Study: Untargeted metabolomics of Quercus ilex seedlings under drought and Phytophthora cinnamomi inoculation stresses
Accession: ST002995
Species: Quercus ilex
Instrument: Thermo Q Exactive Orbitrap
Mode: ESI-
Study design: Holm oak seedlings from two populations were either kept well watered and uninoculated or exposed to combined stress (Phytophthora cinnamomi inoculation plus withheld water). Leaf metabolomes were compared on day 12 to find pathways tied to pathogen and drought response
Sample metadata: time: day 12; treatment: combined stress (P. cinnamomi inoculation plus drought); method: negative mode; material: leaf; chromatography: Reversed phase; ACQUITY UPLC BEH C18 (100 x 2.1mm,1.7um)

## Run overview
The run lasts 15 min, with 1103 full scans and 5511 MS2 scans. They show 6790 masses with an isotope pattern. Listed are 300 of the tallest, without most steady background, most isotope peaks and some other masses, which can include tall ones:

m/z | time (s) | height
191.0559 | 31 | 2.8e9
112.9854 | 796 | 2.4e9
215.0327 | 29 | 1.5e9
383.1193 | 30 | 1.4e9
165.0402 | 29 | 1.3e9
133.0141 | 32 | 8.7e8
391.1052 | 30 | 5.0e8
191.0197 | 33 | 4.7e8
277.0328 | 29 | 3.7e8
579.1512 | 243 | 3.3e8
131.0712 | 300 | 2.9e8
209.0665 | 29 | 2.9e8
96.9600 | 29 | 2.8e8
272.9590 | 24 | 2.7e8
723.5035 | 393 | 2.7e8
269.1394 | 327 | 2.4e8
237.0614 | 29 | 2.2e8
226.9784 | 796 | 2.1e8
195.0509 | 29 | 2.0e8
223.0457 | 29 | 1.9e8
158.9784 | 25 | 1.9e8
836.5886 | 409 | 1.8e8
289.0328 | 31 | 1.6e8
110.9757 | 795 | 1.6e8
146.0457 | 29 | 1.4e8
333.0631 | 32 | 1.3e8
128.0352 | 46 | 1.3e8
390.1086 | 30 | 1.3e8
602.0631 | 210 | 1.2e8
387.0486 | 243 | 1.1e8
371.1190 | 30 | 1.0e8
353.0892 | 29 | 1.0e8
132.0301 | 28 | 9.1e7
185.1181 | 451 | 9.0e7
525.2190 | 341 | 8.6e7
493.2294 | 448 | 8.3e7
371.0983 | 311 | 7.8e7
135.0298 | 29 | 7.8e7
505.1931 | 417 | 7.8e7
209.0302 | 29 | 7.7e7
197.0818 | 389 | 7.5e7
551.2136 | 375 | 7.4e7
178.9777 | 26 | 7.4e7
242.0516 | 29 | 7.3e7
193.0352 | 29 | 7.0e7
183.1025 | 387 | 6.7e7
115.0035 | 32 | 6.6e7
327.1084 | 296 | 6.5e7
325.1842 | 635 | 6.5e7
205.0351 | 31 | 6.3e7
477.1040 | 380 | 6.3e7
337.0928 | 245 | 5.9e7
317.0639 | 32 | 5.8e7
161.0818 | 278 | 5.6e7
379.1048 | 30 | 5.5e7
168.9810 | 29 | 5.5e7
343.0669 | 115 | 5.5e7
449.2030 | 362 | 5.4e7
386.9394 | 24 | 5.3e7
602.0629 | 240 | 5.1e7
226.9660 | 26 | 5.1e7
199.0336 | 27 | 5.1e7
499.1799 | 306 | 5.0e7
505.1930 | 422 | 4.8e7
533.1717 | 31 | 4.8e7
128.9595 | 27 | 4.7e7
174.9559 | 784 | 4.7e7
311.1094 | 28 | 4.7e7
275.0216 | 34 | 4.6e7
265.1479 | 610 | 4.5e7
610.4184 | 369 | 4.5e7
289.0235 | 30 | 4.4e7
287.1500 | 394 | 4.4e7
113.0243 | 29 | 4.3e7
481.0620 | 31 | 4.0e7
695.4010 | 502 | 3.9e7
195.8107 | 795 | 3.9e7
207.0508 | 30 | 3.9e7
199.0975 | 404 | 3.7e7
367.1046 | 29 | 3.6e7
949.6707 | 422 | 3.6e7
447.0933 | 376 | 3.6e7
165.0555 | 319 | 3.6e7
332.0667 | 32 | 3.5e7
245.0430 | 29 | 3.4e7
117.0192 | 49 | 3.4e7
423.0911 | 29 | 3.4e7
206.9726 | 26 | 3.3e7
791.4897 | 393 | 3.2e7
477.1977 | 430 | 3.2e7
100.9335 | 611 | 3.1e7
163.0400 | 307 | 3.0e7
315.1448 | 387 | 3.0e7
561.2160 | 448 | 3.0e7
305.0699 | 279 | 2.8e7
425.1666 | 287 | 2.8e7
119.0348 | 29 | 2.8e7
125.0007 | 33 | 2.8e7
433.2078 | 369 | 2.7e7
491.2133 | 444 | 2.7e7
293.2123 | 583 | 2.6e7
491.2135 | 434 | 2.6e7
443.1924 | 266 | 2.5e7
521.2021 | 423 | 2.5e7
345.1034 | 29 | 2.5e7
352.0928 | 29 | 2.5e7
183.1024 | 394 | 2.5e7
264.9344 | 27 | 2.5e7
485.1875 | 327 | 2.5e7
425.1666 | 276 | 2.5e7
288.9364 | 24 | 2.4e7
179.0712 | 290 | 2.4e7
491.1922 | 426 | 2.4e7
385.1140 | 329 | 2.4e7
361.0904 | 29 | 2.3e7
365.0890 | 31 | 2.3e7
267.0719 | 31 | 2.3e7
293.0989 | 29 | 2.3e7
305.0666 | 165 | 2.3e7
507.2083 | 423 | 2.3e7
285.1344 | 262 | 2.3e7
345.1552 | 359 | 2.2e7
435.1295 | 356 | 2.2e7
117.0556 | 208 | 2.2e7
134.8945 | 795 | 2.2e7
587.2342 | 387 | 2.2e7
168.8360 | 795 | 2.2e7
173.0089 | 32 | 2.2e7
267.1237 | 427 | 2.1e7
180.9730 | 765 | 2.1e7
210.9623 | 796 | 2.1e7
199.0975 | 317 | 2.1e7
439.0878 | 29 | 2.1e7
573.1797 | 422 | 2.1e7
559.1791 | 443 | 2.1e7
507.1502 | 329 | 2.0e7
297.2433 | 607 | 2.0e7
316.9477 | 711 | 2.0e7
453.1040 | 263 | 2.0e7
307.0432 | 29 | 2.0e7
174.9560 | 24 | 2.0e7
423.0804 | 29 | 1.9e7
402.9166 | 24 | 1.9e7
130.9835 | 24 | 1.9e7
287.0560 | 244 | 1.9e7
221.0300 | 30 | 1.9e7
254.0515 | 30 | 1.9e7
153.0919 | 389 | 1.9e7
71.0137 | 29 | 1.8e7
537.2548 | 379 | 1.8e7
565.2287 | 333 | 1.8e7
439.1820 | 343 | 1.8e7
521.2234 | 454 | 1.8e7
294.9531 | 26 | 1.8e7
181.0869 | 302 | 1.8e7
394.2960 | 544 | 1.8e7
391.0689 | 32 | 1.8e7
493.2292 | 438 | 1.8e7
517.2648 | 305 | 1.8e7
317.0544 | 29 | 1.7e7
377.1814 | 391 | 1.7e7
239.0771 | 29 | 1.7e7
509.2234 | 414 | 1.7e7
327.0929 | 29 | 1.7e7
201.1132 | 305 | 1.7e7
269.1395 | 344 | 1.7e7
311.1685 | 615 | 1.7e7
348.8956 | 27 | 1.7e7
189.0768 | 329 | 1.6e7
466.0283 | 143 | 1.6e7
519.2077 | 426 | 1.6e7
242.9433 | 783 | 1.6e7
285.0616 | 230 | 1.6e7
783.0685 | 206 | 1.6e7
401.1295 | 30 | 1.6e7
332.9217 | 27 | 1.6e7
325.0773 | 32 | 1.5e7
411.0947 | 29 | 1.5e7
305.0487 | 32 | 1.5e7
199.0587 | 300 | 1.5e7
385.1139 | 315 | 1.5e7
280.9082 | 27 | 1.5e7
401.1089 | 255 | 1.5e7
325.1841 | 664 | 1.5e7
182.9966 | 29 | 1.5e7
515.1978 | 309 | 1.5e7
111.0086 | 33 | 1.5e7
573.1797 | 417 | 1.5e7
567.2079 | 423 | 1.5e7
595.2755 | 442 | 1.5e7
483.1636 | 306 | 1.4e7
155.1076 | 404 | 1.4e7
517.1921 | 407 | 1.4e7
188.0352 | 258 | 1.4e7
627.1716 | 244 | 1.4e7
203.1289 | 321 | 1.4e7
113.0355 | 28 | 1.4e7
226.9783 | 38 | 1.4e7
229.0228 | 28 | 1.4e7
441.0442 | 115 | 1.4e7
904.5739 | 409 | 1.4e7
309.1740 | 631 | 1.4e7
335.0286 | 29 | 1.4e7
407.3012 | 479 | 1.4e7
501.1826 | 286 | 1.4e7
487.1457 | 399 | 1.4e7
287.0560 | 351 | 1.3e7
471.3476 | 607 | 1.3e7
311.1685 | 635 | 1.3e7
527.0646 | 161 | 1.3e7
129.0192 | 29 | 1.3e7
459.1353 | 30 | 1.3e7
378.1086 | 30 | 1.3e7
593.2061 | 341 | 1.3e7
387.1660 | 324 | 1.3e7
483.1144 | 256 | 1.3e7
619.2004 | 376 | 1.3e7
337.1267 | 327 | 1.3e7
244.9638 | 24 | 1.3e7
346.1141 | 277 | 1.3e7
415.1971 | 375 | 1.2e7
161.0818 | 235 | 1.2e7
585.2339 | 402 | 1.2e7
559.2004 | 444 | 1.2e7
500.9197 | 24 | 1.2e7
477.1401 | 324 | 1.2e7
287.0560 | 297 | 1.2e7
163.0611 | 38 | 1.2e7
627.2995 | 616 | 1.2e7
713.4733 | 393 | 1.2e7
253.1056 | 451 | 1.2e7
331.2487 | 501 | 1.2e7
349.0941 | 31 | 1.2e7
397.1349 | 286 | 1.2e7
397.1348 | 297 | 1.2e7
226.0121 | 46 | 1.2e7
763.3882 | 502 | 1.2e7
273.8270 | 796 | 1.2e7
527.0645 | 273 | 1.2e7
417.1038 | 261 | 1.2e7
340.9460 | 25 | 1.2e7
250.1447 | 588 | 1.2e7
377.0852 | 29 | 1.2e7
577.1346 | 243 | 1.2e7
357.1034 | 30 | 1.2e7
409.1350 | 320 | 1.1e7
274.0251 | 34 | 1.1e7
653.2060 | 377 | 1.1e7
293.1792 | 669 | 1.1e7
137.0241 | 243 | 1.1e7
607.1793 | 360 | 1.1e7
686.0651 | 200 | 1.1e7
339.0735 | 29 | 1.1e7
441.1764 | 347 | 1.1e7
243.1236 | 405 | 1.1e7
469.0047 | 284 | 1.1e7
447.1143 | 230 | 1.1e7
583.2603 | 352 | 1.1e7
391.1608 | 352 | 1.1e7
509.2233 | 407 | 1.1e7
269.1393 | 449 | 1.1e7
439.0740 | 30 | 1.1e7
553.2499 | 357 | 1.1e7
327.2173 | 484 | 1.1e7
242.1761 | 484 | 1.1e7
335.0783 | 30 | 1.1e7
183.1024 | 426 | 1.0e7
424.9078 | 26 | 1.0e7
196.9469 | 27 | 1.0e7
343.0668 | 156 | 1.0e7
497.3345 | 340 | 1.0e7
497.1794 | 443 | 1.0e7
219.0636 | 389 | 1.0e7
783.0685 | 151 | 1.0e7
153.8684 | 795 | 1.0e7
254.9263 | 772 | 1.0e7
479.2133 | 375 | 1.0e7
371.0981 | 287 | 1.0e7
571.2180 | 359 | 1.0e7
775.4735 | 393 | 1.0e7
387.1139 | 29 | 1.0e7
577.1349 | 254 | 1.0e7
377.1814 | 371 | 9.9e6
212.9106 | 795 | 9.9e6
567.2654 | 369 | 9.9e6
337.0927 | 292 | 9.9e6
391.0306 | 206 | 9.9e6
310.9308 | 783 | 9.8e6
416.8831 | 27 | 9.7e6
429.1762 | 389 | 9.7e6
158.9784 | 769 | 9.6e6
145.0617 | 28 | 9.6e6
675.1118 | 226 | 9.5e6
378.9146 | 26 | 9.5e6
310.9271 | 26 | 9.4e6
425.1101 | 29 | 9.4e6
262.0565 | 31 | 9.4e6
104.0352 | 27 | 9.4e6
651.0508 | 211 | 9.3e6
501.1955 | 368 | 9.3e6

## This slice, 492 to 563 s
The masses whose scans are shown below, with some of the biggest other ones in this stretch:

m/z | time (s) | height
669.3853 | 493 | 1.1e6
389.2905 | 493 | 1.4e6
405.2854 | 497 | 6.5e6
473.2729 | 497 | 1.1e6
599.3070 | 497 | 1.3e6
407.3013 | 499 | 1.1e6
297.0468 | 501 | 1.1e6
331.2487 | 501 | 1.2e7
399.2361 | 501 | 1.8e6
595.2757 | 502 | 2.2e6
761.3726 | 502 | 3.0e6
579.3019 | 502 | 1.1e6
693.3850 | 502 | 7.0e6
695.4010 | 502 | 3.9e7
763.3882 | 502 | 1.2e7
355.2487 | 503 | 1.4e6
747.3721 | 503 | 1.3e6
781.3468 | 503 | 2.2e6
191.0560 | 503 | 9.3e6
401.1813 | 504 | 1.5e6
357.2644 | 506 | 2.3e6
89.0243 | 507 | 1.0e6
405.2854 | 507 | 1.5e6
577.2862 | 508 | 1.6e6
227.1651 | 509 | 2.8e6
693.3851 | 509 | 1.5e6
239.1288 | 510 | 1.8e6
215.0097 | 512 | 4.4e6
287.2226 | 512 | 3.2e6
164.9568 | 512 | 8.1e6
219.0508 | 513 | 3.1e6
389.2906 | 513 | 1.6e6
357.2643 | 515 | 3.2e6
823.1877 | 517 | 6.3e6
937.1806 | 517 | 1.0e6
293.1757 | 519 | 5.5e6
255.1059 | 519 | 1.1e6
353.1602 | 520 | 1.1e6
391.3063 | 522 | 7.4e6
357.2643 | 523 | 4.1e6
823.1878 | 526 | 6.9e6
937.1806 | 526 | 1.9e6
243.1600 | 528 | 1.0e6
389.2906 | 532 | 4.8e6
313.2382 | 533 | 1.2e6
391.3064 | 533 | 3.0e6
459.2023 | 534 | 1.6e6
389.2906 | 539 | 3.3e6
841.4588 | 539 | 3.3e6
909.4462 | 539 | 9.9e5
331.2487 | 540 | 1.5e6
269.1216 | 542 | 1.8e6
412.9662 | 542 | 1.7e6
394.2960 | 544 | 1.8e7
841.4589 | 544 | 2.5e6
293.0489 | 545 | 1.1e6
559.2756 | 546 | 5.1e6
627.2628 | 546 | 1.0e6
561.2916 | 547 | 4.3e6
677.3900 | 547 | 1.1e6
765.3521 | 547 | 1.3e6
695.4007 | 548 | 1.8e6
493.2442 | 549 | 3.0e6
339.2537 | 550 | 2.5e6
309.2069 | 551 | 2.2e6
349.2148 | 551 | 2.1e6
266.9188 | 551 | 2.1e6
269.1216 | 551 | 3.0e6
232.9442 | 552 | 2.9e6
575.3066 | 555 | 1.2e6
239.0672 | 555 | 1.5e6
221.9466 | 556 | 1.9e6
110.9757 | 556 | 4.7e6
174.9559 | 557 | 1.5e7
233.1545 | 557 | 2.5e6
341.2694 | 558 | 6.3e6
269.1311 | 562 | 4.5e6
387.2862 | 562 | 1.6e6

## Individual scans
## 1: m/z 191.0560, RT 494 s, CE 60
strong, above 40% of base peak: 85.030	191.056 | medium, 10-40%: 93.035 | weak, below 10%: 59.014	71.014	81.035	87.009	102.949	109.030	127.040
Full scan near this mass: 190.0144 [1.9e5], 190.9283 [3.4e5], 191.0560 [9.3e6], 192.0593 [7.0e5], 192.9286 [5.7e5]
Assigned ions: 127.040 C6H7O3-, 109.030 C6H5O2-, 93.035 C6H5O-, 87.009 C3H3O3-, 85.030 C4H5O2-, 59.014 C2H3O2-. [M-H]-, C7H12O6, O=C(O)C1(O)CC(O)C(O)C(O)C1, Quinic acid [level 2]

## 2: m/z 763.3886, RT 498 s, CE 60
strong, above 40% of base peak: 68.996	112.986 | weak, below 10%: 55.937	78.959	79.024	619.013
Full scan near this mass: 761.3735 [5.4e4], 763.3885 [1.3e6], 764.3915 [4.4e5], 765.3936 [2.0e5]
Ion formula C38H60NaO14-; adduct and structure open. Another ion of the same compound would help confirm this. Estimated probability 0.93.

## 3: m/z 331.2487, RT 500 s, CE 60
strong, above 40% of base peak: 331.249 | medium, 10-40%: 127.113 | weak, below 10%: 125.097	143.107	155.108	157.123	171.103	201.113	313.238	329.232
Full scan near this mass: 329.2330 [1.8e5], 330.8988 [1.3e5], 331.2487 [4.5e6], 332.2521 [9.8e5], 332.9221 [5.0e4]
Fragment formulas: 313.238 C18H33O4-, 157.123 C9H17O2-, 155.108 C9H15O2-, 127.113 C8H15O-. Ion formula C18H35O5-; adduct and structure open. Estimated probability 1.00.

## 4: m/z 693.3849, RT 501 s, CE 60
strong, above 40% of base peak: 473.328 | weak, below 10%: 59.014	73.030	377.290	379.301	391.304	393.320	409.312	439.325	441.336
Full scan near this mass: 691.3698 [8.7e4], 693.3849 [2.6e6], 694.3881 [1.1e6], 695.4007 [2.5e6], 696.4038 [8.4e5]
Assigned ions: 473.328 C29H45O5-, 409.312 C28H41O2-. Ion formula C37H57O12-; adduct and structure open. Estimated probability 0.99.

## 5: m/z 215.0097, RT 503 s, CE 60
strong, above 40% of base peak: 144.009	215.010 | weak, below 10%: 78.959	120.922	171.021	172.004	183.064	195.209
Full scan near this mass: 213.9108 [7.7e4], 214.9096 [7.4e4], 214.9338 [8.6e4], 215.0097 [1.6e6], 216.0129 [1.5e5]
Likely formula C10H4N2O4 ([M-H]-, ion C10H3N2O4-). Estimated probability 0.99.
Chance of each structure for C10H4N2O4 [M-H]-:
pyrrolo[3,4-f]isoindole-1,3,5,7-tetrone, O=c1[nH]c(=O)c2cc3c(=O)[nH]c(=O)c3cc12: 49%
pyrrolo[3,4-e]isoindole-1,3,6,8-tetrone, O=c1[nH]c(=O)c2c1ccc1c(=O)[nH]c(=O)c12: 11%
3,5-diiminofuro[3,4-f][2]benzofuran-1,7-dione, N=c1oc(=O)c2cc3c(=O)oc(=N)c3cc12: 4%
not listed: 36%

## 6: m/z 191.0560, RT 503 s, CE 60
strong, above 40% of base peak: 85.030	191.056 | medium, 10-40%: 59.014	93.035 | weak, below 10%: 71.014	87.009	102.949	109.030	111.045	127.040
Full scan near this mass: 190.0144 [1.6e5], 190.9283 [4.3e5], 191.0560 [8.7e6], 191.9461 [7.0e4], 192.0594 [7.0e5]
Assigned ions: 93.035 C6H5O-, 85.030 C4H5O2-. C7H12O6, seen as [M-H]-. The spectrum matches Quinic acid, O=C(O)C1(O)CC(O)C(O)C(O)C1 (MSI level 2).

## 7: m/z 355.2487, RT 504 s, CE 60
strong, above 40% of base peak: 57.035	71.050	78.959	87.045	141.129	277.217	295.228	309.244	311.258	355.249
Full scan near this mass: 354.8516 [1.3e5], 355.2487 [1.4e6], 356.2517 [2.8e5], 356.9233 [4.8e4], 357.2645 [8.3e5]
Peaks explained: 141.129 C9H17O-, 87.045 C4H7O2-, 57.035 C3H5O-. Ion formula C20H35O5-; adduct and structure open. Estimated probability 0.97.

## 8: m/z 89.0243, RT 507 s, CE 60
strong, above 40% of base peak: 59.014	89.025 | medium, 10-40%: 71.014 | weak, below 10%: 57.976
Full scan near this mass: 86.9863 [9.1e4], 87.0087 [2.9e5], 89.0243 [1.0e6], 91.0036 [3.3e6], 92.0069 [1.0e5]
Fragments: 71.014 C3H3O2-, 59.014 C2H3O2-. Likely formula C3H6O3 ([M-H]-, ion C3H5O3-). Estimated probability 0.90.
Chance of each structure for C3H6O3 [M-H]-:
cyclopropane-1,1,2-triol, OC1CC1(O)O: 28%
Dihydroxyacetone, O=C(CO)CO: 15%
3-hydroxypropionic acid, O=C(O)CCO: 8%
2-(hydroxymethyl)oxiran-2-ol, OCC1(O)CO1: 8%
not listed: 41%

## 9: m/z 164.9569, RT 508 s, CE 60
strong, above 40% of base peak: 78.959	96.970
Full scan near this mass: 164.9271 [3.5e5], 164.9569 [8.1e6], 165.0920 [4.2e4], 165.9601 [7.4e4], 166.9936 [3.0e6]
[M+Na-2H]- of CH5O6P; best candidate, uncertain: dihydroxymethyl dihydrogen phosphate, O=P(O)(O)OC(O)O. Another ion of the same compound would help confirm this. Estimated probability 0.59.

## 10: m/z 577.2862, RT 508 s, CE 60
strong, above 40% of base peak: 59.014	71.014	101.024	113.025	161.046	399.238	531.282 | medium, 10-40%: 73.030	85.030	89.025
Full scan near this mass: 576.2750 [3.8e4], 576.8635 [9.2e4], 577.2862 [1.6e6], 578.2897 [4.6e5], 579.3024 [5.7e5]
Fragment formulas: 531.282 C26H43O11-, 71.014 C3H3O2-. Level 3: related to the [M+HCOO]- ion of a known compound, CC12CCC(C(OC3OC(COC4OCC(O)(CO)C4O)C(O)C(O)C3O)C1)C(C)(C)O2, with +C5H8 (+68.0626 Da). So [M+HCOO]- of C26H44O11. Treat the relationship as a lead only.

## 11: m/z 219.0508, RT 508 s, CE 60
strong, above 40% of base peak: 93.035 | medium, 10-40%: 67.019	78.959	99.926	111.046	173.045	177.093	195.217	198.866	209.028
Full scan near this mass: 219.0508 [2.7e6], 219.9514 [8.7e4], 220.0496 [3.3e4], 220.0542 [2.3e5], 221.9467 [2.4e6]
Fragments: 173.045 C7H9O5-, 93.035 C6H5O-. Ion formula C8H11O7-; adduct and structure open. Estimated probability 0.99.

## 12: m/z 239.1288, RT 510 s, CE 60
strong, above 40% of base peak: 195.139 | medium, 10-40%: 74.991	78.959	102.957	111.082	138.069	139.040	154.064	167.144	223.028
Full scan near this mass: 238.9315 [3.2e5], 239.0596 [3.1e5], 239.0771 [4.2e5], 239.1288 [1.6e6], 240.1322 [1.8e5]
Assigned ions: 195.139 C12H19O2-, 167.144 C11H19O-, 139.040 C7H7O3-, 111.082 C7H11O-. Likely formula C13H20O4 ([M-H]-, ion C13H19O4-). Estimated probability 0.93.
Chance of each structure for C13H20O4 [M-H]-:
CC(C)CC(=O)C1=C(O)C(CC(C)C)OC1=O: 7%
CC(C)(C)C(=O)C1(O)OC(=O)C=C1C(C)(C)C (in silico): 7%
not listed: 86%

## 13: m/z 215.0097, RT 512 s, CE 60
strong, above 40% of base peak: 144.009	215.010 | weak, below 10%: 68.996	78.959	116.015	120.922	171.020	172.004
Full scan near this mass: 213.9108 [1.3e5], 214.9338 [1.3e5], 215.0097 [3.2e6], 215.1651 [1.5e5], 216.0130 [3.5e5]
Likely formula C10H4N2O4 ([M-H]-, ion C10H3N2O4-). Estimated probability 0.99.
Chance of each structure for C10H4N2O4 [M-H]-:
pyrrolo[3,4-f]isoindole-1,3,5,7-tetrone, O=c1[nH]c(=O)c2cc3c(=O)[nH]c(=O)c3cc12: 49%
pyrrolo[3,4-e]isoindole-1,3,6,8-tetrone, O=c1[nH]c(=O)c2c1ccc1c(=O)[nH]c(=O)c12: 11%
3,5-diiminofuro[3,4-f][2]benzofuran-1,7-dione, N=c1oc(=O)c2cc3c(=O)oc(=N)c3cc12: 4%
not listed: 36%

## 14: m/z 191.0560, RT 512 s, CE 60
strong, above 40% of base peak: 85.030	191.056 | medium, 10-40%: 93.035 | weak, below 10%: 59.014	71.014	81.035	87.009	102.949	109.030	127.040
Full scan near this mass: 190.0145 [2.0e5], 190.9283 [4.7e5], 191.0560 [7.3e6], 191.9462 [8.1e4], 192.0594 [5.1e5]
Fragments: 93.035 C6H5O-, 87.009 C3H3O3-, 85.030 C4H5O2-, 59.014 C2H3O2-. Putatively Quinic acid (C7H12O6, [M-H]-): O=C(O)C1(O)CC(O)C(O)C(O)C1

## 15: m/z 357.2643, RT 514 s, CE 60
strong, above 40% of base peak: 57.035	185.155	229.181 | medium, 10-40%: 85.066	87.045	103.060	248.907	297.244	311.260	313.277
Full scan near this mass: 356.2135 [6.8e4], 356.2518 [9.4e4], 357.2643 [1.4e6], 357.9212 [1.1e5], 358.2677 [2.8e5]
Assigned product ions: 311.260 C19H35O3-, 229.181 C13H25O3-, 185.155 C11H21O2-, 57.035 C3H5O-. Ion formula C20H37O5-; adduct and structure open. Estimated probability 0.98.

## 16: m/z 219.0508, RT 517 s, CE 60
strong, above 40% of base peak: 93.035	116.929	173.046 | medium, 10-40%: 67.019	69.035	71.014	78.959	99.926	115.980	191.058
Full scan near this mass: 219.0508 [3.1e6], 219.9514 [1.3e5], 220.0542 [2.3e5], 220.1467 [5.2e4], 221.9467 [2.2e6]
Peaks explained: 173.046 C7H9O5-, 93.035 C6H5O-, 69.035 C4H5O-, 67.019 C4H3O-. Ion formula C8H11O7-; adduct and structure open. Estimated probability 0.99.

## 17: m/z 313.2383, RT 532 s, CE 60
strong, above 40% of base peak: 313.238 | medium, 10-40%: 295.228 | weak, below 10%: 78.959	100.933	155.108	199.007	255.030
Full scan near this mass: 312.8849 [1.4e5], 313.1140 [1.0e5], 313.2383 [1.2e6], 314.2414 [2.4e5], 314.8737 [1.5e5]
Assigned product ions: 295.228 C18H31O3-, 155.108 C9H15O2-. Likely formula C18H34O4 ([M-H]-, ion C18H33O4-).

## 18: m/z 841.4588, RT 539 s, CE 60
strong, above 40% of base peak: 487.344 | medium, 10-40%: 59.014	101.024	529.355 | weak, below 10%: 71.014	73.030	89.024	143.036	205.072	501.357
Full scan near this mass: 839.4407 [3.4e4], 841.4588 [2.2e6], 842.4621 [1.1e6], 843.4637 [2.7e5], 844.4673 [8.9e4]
Tentatively CC1OC(OC2C(OC(=O)C34CCC(C)(C)CC3C3=CCC5C6(C)CC(O)C(O)C(C)(CO)C6CCC5(C)C3(C)CC4)OC(CO)C(O)C2O)C(O)C(O)C1O or a related isomer (C42H68O14, [M+HCOO]-). Estimated probability 0.52.

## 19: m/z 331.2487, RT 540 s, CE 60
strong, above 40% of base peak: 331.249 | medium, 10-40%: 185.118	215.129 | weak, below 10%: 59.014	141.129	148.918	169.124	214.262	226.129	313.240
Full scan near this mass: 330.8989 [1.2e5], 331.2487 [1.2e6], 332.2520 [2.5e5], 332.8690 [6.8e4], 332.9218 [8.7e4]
Assigned ions: 215.129 C11H19O4-, 185.118 C10H17O3-. Ion formula C18H35O5-; adduct and structure open. Estimated probability 0.92.
Chance of each structure for C18H36O5 [M-H]-:
Isophloionolic acid, O=C(O)CCCCCCCC(O)C(O)CCCCCCCCO: 13%
9,10,11-trihydroxyoctadecanoic acid, CCCCCCCC(O)C(O)C(O)CCCCCCCC(=O)O: 5%
9,10,13-trihydroxystearic acid, CCCCCC(O)CCC(O)C(O)CCCCCCCC(=O)O: 3%
not listed: 79%

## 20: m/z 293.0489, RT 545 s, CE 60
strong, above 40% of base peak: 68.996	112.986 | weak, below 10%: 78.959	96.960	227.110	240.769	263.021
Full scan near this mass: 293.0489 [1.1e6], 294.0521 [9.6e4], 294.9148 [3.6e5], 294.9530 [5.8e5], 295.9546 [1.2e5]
[M+HCOO]- of C7H11F3O6; best candidate, uncertain: O=C(OCC(O)C(O)C(O)CO)C(F)(F)F. A better scan would help confirm this. Estimated probability 0.58.
Chance of each structure for C7H11F3O6 [M+HCOO]-:
O=C(OCC(O)C(O)C(O)CO)C(F)(F)F: 58%
not listed: 42%

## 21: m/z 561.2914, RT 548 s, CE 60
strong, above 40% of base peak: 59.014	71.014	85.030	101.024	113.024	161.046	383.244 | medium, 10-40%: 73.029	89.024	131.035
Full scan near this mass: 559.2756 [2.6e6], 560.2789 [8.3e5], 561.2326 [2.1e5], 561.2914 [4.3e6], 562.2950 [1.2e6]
Assigned product ions: 161.046 C6H9O5-, 71.014 C3H3O2-, 59.014 C2H3O2-. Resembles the [M+HCOO]- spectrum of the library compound (CC1(C)C2CCC(COC3OC(COC4OCC(O)(CO)C4O)C(O)C(O)C3O)C1C2, m/z 493.2291); the precursor differs by +C5H8. That gives C26H44O10 ([M+HCOO]-). The formula is firmer than the structure.

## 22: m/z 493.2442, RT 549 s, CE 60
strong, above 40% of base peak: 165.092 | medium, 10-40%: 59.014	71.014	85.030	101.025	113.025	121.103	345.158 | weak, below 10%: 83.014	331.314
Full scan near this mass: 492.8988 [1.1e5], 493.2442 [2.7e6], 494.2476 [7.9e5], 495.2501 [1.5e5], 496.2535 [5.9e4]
Fragments: 165.092 C10H13O2-, 101.025 C4H5O3-, 71.014 C3H3O2-, 59.014 C2H3O2-. Ion formula probably C26H37O9-. Estimated probability 0.83.

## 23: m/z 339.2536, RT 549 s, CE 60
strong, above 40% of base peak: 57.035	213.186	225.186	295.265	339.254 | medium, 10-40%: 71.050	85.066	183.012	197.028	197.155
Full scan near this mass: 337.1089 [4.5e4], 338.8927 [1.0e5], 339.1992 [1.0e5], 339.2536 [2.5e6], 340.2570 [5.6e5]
Assigned product ions: 295.265 C19H35O2-, 225.186 C14H25O2-, 213.186 C13H25O2-. Ion formula C20H35O4-; adduct and structure open. Estimated probability 0.90.

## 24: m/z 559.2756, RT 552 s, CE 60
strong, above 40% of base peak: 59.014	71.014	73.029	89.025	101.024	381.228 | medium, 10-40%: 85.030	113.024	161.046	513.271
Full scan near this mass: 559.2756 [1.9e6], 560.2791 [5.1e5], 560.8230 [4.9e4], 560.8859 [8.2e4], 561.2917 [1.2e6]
Peaks explained: 381.228 C21H33O6-, 101.024 C4H5O3-, 89.025 C3H5O3-, 73.029 C3H5O2-, 71.014 C3H3O2-, 59.014 C2H3O2-. Ion formula C27H43O12-; adduct and structure open. Estimated probability 1.00. Likely class: Prenol lipids.

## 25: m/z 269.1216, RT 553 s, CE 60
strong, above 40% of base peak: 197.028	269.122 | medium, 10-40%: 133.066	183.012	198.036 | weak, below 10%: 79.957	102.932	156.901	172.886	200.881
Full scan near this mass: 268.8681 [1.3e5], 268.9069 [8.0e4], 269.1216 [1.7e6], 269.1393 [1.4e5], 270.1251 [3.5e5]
Fragments: 197.028 C9H9O3S-, 183.012 C8H7O3S-, 133.066 C9H9O-. Likely formula C14H22O3S ([M-H]-, ion C14H21O3S-). Estimated probability 0.99.
Chance of each structure for C14H22O3S [M-H]-:
4-(2,4,4-trimethylpentan-2-yl)benzenesulfonic acid, CC(C)(C)CC(C)(C)c1ccc(S(=O)(=O)O)cc1: 19%
4-(2-methylheptan-2-yl)benzenesulfonic acid, CCCCCC(C)(C)c1ccc(S(=O)(=O)O)cc1: 13%
not listed: 68%

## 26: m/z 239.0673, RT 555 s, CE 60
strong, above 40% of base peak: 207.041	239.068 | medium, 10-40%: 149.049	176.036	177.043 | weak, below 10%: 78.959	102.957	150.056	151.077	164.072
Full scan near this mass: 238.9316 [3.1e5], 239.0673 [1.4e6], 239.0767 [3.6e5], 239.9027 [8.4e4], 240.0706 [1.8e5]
Fragments: 207.041 C9H7N2O4-, 176.036 C9H6NO3-, 164.072 C9H10NO2-, 151.077 C9H11O2-, 150.056 C8H8NO2-. Likely formula C10H12N2O5 ([M-H]-, ion C10H11N2O5-). Estimated probability 1.00.
Chance of each structure for C10H12N2O5 [M-H]-:
Dinoterb, CC(C)(C)c1cc([N+](=O)[O-])cc([N+](=O)[O-])c1O: 22%
4-tert-butyl-2,6-dinitrophenol, CC(C)(C)c1cc([N+](=O)[O-])c(O)c([N+](=O)[O-])c1: 4%
not listed: 74%

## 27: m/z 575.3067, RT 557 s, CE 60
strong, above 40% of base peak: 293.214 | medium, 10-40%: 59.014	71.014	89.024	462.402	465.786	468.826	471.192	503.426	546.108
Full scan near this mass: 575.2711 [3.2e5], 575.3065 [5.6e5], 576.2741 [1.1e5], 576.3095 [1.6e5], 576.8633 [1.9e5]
Assigned product ions: 89.024 C3H5O3-, 59.014 C2H3O2-. Ion formula probably C28H47O12-. Much of the strong signal is not assigned to this ion.

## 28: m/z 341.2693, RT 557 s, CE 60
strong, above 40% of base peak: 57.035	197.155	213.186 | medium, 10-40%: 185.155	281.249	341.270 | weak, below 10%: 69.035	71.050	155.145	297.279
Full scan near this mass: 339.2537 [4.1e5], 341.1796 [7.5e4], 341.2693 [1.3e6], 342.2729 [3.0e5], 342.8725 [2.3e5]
Fragments: 213.186 C13H25O2-, 197.155 C12H21O2-, 185.155 C11H21O2-, 57.035 C3H5O-. Ion formula C20H37O4-; adduct and structure open. Estimated probability 0.96.

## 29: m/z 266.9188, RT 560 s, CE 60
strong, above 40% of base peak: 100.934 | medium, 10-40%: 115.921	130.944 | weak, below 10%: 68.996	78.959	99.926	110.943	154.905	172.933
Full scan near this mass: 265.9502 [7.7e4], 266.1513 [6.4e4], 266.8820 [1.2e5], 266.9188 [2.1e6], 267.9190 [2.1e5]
Likely inorganic or metal-containing ion. Estimated probability 0.80.

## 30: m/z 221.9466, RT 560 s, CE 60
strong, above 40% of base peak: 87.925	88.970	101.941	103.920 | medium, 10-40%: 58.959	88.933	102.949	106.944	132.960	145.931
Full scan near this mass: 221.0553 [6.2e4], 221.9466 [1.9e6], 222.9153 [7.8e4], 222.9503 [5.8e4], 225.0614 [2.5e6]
Likely inorganic or metal-containing ion. Estimated probability 0.80.

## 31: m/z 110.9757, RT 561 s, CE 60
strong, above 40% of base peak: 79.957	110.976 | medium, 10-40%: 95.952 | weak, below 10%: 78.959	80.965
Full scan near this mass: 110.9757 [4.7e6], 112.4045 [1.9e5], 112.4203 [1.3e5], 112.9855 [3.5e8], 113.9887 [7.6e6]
[M-H]- of CH4O4S, probably Methyl bisulfate, COS(=O)(=O)O. Estimated probability 0.81. Likely class: Organic sulfuric acids and derivatives.
Chance of each structure for CH4O4S [M-H]-:
Methyl bisulfate, COS(=O)(=O)O: 81%
not listed: 19%

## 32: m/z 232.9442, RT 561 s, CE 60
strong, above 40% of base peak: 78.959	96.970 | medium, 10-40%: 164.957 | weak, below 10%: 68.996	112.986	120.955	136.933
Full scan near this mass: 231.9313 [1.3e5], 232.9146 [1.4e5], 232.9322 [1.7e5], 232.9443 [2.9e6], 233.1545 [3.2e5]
Likely inorganic or metal-containing ion. Estimated probability 0.80.

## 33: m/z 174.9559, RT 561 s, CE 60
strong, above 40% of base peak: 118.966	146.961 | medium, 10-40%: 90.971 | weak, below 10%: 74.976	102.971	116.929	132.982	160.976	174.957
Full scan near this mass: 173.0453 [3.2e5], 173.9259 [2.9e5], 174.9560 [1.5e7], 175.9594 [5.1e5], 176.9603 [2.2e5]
Probably not a sample metabolite as such: calcium adduct ion, CaC3H3O6-. Estimated probability 0.89.

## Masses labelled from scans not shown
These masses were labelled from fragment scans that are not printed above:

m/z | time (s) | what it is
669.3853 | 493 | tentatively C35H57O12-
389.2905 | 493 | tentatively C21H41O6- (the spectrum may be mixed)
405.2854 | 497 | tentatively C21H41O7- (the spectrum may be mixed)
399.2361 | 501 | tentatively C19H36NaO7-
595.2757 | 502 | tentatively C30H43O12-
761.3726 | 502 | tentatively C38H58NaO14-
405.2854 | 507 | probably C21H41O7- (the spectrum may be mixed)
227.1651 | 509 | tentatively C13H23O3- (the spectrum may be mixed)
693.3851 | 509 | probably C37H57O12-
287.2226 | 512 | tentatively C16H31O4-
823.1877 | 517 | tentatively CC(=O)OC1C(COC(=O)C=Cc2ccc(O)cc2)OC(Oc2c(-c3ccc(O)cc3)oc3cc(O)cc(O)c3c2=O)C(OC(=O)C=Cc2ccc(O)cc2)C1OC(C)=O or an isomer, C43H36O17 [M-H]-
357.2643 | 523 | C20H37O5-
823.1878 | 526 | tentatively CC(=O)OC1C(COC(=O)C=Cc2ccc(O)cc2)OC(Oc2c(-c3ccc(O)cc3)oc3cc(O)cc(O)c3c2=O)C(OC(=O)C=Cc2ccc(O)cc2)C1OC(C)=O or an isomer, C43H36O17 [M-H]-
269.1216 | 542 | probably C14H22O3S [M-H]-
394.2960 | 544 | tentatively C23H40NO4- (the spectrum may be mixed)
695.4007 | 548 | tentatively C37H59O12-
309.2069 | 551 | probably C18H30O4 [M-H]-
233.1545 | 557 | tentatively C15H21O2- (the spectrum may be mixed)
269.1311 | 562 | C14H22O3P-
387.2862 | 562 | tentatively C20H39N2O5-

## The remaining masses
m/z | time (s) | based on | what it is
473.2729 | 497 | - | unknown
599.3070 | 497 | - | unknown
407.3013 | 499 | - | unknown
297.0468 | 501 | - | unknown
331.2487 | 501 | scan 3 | C18H35O5-
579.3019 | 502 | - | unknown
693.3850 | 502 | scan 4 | C37H57O12-
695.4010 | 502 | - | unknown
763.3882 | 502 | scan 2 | probably C38H60NaO14-
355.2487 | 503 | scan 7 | C20H35O5-
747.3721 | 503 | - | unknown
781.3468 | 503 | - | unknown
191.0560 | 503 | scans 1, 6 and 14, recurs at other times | putatively Quinic acid, C7H12O6 [M-H]- (perhaps background, or a peak's tail)
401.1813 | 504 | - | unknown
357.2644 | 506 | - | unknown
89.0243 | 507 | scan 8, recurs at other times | probably C3H6O3 [M-H]- (perhaps background, or a peak's tail)
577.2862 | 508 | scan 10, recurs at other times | probably C26H44O11 [M+HCOO]- (perhaps background, or a peak's tail)
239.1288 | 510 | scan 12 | probably C13H20O4 [M-H]-
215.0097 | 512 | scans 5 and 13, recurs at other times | probably C10H4N2O4 [M-H]- (perhaps background, or a peak's tail)
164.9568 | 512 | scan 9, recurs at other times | tentatively dihydroxymethyl dihydrogen phosphate, CH5O6P [M+Na-2H]- (perhaps background, or a peak's tail)
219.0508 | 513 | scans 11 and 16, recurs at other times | C8H11O7- (perhaps background, or a peak's tail)
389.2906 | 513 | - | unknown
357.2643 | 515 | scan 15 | C20H37O5-
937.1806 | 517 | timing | probably [M+CF3COO]- of the molecule that gives 823.1877 (C43H36O17)
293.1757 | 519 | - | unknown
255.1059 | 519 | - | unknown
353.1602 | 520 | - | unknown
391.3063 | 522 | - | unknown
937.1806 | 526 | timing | probably [M+CF3COO]- of the molecule that gives 823.1878 (C43H36O17)
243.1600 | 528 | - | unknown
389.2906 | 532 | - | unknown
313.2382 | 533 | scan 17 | probably C18H34O4 [M-H]-
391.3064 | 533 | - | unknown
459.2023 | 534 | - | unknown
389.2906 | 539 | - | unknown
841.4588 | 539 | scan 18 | tentatively CC1OC(OC2C(OC(=O)C34CCC(C)(C)CC3C3=CCC5C6(C)CC(O)C(O)C(C)(CO)C6CCC5(C)C3(C)CC4)OC(CO)C(O)C2O)C(O)C(O)C1O or an isomer, C42H68O14 [M+HCOO]-
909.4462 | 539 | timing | probably [M+HCOO+HCOONa]- of the molecule that gives 841.4588 (C42H68O14)
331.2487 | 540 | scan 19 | C18H35O5-
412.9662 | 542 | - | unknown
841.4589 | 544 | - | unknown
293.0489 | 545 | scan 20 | tentatively O=C(OCC(O)C(O)C(O)CO)C(F)(F)F, C7H11F3O6 [M+HCOO]-
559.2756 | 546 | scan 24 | C27H43O12-
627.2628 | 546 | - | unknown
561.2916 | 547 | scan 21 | probably C26H44O10 [M+HCOO]-
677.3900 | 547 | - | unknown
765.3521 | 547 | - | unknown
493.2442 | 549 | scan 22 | tentatively C26H37O9-
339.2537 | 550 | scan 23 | C20H35O4-
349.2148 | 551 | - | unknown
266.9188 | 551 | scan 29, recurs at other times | probably an inorganic or metal-containing ion (perhaps background, or a peak's tail)
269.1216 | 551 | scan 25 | probably C14H22O3S [M-H]-
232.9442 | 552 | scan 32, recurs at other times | probably an inorganic or metal-containing ion (perhaps background, or a peak's tail)
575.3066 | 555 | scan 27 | tentatively C28H47O12- (the spectrum may be mixed)
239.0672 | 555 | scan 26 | probably C10H12N2O5 [M-H]-
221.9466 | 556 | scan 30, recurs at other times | probably an inorganic or metal-containing ion (perhaps background, or a peak's tail)
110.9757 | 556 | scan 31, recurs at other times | likely Methyl bisulfate, CH4O4S [M-H]- (perhaps background, or a peak's tail)
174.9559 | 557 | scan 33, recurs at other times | probably a calcium adduct ion (perhaps background, or a peak's tail)
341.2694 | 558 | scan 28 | C20H37O4-

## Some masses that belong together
- At 517 s, 2 masses probably come from one molecule, tentatively CC(=O)OC1C(COC(=O)C=Cc2ccc(O)cc2)OC(Oc2c(-c3ccc(O)cc3)oc3cc(O)cc(O)c3c2=O)C(OC(=O)C=Cc2ccc(O)cc2)C1OC(C)=O or an isomer (C43H36O17): 823.1877 [M-H]- and 937.1806 [M+CF3COO]-.
- At 526 s, 2 masses probably come from one molecule, tentatively CC(=O)OC1C(COC(=O)C=Cc2ccc(O)cc2)OC(Oc2c(-c3ccc(O)cc3)oc3cc(O)cc(O)c3c2=O)C(OC(=O)C=Cc2ccc(O)cc2)C1OC(C)=O or an isomer (C43H36O17): 823.1878 [M-H]- and 937.1806 [M+CF3COO]-.
- At 539 s, 2 masses probably come from one molecule, tentatively CC1OC(OC2C(OC(=O)C34CCC(C)(C)CC3C3=CCC5C6(C)CC(O)C(O)C(C)(CO)C6CCC5(C)C3(C)CC4)OC(CO)C(O)C2O)C(O)C(O)C1O or an isomer (C42H68O14): 841.4588 [M+HCOO]- and 909.4462 [M+HCOO+HCOONa]-.